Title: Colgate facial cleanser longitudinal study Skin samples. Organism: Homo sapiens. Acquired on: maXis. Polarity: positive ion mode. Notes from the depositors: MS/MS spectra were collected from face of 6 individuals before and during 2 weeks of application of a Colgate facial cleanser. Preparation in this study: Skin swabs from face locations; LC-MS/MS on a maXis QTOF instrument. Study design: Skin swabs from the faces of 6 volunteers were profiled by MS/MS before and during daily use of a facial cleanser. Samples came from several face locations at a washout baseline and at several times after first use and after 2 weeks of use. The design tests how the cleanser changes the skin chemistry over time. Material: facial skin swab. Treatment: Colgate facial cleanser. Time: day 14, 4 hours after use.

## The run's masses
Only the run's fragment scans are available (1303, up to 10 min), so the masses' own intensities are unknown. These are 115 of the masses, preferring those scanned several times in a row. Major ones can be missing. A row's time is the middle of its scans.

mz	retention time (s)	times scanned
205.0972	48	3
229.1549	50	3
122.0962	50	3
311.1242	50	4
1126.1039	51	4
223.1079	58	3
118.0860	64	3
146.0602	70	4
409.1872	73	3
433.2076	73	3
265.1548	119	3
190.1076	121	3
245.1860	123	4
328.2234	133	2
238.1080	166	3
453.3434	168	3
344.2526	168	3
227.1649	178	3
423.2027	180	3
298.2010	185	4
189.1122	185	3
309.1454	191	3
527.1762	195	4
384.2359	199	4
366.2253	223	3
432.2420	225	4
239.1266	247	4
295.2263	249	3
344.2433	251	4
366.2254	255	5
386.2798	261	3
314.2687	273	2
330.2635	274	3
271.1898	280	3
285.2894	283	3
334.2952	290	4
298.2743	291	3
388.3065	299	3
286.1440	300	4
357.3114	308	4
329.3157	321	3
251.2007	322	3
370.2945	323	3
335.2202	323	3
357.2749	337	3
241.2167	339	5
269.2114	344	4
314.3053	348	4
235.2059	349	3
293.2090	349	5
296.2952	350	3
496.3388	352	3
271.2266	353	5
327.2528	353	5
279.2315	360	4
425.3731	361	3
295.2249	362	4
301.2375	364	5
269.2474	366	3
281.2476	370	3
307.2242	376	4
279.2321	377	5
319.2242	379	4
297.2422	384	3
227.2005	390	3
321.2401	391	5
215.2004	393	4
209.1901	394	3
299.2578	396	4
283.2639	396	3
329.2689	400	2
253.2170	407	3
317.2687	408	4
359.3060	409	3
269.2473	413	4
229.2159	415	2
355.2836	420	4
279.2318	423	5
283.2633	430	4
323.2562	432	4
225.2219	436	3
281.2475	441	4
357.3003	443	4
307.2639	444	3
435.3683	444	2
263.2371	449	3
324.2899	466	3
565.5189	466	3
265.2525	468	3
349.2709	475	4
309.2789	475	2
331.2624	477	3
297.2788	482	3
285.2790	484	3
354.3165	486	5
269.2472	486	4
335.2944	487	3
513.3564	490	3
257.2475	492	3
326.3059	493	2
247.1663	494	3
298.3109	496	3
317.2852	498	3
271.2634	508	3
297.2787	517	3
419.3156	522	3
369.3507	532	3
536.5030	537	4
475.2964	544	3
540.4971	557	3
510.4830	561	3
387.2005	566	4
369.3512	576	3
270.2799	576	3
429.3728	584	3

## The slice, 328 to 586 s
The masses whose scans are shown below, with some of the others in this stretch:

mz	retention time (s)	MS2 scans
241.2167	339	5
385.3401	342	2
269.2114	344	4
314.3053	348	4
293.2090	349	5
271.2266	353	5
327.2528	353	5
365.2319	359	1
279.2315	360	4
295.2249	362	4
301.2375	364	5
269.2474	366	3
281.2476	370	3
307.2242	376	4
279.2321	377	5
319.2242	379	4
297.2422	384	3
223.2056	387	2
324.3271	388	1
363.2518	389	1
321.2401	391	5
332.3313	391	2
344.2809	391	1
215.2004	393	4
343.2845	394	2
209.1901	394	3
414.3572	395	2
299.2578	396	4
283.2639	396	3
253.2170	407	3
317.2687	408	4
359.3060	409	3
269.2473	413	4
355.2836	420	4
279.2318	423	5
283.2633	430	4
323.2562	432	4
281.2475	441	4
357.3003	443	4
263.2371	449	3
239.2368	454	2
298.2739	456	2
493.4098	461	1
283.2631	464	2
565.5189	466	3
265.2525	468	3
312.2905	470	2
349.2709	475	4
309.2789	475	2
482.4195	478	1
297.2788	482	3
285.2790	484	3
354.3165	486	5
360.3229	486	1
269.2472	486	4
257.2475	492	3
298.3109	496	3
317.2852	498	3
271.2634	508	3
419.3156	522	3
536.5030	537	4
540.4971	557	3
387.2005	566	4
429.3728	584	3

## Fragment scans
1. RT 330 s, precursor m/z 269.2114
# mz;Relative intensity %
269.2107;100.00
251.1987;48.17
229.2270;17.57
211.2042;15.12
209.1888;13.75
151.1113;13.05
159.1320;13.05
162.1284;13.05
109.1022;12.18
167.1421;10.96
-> Tentative composition C16H29O3+.

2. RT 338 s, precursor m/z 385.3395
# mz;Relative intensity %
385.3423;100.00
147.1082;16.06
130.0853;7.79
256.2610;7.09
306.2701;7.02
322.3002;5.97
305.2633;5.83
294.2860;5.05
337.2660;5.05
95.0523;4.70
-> Tentative composition C22H45N2O3+. This scan alone may not settle the call.

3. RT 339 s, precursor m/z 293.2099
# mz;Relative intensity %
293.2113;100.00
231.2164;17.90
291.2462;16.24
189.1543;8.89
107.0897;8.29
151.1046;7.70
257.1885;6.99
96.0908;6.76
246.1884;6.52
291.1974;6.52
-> Tentative composition C18H29O3+. This scan alone may not settle the call.

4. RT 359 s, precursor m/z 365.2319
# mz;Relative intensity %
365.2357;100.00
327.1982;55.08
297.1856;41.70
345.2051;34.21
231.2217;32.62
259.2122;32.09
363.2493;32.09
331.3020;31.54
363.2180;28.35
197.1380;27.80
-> Tentative composition C21H33O5+.

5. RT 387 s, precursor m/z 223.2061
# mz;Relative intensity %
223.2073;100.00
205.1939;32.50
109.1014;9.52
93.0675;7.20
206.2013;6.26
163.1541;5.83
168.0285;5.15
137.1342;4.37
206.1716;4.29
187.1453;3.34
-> Ion formula C15H27O+; adduct and structure open. This scan alone may not settle the call.
Fragment ions: 109.1014: C8H13+ | 205.1939: C15H25+ (loss of H2O) | 223.2073: C15H27O+ (precursor)

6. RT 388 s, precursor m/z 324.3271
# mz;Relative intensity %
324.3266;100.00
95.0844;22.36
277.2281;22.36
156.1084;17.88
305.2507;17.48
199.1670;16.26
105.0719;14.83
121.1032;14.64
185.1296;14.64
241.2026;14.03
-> Tentative composition C21H42NO+. This scan alone may not settle the call.

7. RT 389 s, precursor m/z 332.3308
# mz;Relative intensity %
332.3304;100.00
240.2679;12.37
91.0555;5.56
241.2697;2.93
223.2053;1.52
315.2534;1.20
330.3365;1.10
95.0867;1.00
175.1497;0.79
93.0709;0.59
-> [M]+ of C23H42N; a weak lead is Benzyl-dimethyl-tetradecylammonium, CCCCCCCCCCCCCC[N+](C)(C)Cc1ccccc1 or something close to it. Likely class: Benzene and substituted derivatives. This scan alone may not settle the call.
Fragment ions: 93.0709: C7H9+ | 95.0867: C7H11+ | 240.2679: C16H34N+ (loss of C7H8) | 332.3304: C23H42N+ (precursor)

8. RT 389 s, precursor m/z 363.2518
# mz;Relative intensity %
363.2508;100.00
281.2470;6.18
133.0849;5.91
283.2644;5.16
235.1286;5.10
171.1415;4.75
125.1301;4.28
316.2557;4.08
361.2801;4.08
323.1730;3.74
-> Tentative composition C20H36NaO4+. This scan alone may not settle the call.

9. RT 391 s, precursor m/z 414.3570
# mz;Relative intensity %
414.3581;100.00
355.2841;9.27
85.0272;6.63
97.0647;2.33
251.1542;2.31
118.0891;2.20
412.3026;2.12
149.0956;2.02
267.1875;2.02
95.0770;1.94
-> Tentative composition C24H48NO4+.

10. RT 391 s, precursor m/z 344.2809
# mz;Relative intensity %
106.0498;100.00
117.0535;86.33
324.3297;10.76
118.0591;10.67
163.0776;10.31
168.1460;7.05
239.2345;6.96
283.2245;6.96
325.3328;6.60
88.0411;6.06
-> Tentative composition C19H38NO4+.
Fragment ions: 106.0498: C3H8NO3+ | 117.0535: C5H9O3+ | 283.2245: C17H31O3+ (loss of C2H7NO)

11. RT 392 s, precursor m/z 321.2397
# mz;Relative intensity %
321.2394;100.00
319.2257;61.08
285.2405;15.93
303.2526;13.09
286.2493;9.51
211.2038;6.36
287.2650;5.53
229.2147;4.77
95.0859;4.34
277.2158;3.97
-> Tentative composition C20H33O3+. This scan alone may not settle the call.

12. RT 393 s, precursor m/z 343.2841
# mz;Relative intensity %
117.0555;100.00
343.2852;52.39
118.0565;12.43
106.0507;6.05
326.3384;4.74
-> Tentative composition C20H39O4+. This scan alone may not settle the call.
Fragment ions: 117.0555: C5H9O3+ | 343.2852: C20H39O4+ (precursor)

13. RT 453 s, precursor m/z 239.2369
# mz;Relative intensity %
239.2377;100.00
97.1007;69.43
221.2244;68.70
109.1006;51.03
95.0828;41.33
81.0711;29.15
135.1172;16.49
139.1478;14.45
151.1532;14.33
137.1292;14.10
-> C16H31O+; most likely C16H30O as [M+H]+. No structure assigned.
Fragment ions: 81.0711: C6H9+ | 97.1007: C7H13+ | 109.1006: C8H13+ | 139.1478: C10H19+ | 221.2244: C16H29+ (loss of H2O) | 239.2377: C16H31O+ (precursor)

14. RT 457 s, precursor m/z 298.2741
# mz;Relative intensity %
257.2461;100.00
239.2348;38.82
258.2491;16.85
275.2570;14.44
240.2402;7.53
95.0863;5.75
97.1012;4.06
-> Ion formula C18H36NO2+; adduct and structure open.
Fragment ions: 95.0863: C7H11+ | 97.1012: C7H13+ | 239.2348: C16H31O+ (loss of C2H5NO) | 257.2461: C16H33O2+ (loss of C2H3N)

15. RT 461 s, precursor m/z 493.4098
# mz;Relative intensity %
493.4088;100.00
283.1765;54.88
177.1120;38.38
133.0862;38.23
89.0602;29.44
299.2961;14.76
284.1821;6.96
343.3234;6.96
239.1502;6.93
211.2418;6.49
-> C27H57O7+; most likely C27H56O7 as [M+H]+. No structure assigned. Likely class: Organooxygen compounds.
Candidates for C27H56O7 [M+H]+, with the chance of each: 0.45 CCCCCCCCCCCCCCCOCCOCCOCCOCCOCCOCCO | 0.04 CC(C)CCCC(C)CCCC(C)CCOCCOCCOCCOCCOCCOCCO | 0.51 other
Fragment ions: 211.2418: C15H31+ | 239.1502: C10H23O6+ | 283.1765: C12H27O7+ | 299.2961: C19H39O2+ | 493.4088: C27H57O7+ (precursor)

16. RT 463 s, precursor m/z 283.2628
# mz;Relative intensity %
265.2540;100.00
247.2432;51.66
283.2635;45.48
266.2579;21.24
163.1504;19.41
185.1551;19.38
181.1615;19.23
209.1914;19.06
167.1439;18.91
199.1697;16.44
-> Ion formula C18H35O2+; adduct and structure open.
Fragment ions: 167.1439: C11H19O+ | 199.1697: C12H23O2+ (loss of C6H12) | 209.1914: C14H25O+ (loss of C4H10O) | 247.2432: C18H31+ (loss of 2 H2O) | 265.2540: C18H33O+ (loss of H2O) | 283.2635: C18H35O2+ (precursor)

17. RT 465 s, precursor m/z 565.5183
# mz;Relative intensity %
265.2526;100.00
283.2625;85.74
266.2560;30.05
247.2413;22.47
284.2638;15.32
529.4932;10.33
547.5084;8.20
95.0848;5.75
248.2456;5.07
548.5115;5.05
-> Ion formula C36H69O4+; adduct and structure open. Likely class: Fatty Acyls.
Fragment ions: 95.0848: C7H11+ | 247.2413: C18H31+ | 265.2526: C18H33O+ | 283.2625: C18H35O2+ | 529.4932: C36H65O2+ (loss of 2 H2O) | 547.5084: C36H67O3+ (loss of H2O)

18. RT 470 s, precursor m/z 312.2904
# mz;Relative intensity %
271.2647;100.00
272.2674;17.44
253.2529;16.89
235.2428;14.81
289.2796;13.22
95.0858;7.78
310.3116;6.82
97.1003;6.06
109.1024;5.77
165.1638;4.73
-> Ion formula C19H38NO2+; adduct and structure open.
Fragment ions: 95.0858: C7H11+ | 97.1003: C7H13+ | 165.1638: C12H21+ | 235.2428: C17H31+ (loss of C2H7NO2) | 253.2529: C17H33O+ (loss of C2H5NO) | 271.2647: C17H35O2+ (loss of C2H3N)

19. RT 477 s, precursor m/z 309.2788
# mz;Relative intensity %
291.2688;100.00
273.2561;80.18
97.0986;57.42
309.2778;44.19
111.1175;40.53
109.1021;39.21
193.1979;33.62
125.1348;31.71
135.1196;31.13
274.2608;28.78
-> Ion formula C20H37O2+; adduct and structure open.
Fragment ions: 109.1021: C8H13+ | 111.1175: C8H15+ | 273.2561: C20H33+ (loss of 2 H2O) | 291.2688: C20H35O+ (loss of H2O) | 309.2778: C20H37O2+ (precursor)

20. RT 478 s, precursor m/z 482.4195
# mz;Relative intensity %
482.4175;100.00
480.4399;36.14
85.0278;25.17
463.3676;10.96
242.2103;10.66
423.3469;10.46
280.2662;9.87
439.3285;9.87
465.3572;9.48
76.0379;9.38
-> Precursor loses C3H9N to 423.3469. Low-mass fragments fit 76.0379 C2H6NO2+.

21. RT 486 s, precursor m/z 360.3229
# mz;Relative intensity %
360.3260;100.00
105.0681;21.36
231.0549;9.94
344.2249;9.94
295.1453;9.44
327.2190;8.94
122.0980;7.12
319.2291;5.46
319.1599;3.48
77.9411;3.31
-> Tentative composition C24H42NO+. This scan alone may not settle the call.

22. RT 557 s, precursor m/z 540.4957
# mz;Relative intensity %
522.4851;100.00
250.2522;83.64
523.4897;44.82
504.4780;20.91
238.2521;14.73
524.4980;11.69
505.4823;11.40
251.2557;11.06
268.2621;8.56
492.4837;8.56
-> Ion formula C33H66NO4+; adduct and structure open.
Fragment ions: 238.2521: C16H32N+ | 250.2522: C17H32N+ | 268.2621: C17H34NO+ | 504.4780: C33H62NO2+ (loss of 2 H2O) | 522.4851: C33H64NO3+ (loss of H2O)

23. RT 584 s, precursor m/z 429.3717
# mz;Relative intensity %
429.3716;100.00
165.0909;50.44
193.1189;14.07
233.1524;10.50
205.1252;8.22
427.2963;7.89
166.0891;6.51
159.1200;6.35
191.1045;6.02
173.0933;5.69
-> Ion formula C29H49O2+; adduct and structure open.
Fragment ions: 165.0909: C10H13O2+ | 233.1524: C15H21O2+ | 429.3716: C29H49O2+ (precursor)

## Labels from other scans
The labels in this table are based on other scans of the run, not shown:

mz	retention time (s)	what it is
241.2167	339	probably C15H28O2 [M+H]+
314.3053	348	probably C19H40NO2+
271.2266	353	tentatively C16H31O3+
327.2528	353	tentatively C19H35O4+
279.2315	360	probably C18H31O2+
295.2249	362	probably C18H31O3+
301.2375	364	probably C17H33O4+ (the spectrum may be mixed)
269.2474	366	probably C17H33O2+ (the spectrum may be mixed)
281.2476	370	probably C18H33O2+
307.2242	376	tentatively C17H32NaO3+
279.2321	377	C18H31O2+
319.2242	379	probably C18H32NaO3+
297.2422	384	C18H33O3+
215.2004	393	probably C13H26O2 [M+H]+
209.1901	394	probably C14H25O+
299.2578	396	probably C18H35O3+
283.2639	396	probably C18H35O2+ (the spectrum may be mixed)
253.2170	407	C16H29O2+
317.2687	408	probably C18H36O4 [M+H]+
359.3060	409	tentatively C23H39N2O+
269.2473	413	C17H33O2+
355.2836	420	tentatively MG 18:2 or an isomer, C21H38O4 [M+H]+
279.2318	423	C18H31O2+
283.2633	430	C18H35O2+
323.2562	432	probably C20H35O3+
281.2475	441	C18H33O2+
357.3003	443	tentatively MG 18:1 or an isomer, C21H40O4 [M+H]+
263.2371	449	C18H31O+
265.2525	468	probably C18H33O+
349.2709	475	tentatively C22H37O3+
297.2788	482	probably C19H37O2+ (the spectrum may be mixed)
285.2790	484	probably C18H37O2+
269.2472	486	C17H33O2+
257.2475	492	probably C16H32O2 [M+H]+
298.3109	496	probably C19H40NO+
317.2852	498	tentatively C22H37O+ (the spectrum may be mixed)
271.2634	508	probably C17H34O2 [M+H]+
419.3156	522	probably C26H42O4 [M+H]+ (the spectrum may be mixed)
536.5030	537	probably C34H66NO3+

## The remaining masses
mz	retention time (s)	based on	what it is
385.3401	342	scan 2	tentatively C22H45N2O3+
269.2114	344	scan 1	tentatively C16H29O3+
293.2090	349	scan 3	tentatively C18H29O3+
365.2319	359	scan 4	tentatively C21H33O5+
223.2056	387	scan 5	probably C15H27O+
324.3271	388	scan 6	tentatively C21H42NO+
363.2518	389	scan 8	tentatively C20H36NaO4+
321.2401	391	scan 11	tentatively C20H33O3+
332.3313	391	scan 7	tentatively Benzyl-dimethyl-tetradecylammonium or an isomer, C23H42N [M]+, usually a lab contaminant
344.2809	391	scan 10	tentatively C19H38NO4+
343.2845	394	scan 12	tentatively C20H39O4+
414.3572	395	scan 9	tentatively C24H48NO4+
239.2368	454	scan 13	probably C16H30O [M+H]+
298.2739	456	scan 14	C18H36NO2+
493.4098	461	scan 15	probably C27H56O7 [M+H]+
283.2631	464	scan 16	C18H35O2+
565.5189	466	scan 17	C36H69O4+
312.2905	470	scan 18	C19H38NO2+
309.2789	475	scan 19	C20H37O2+
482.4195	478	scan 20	unknown
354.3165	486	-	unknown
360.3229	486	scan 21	tentatively C24H42NO+
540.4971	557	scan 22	C33H66NO4+
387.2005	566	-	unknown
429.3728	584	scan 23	C29H49O2+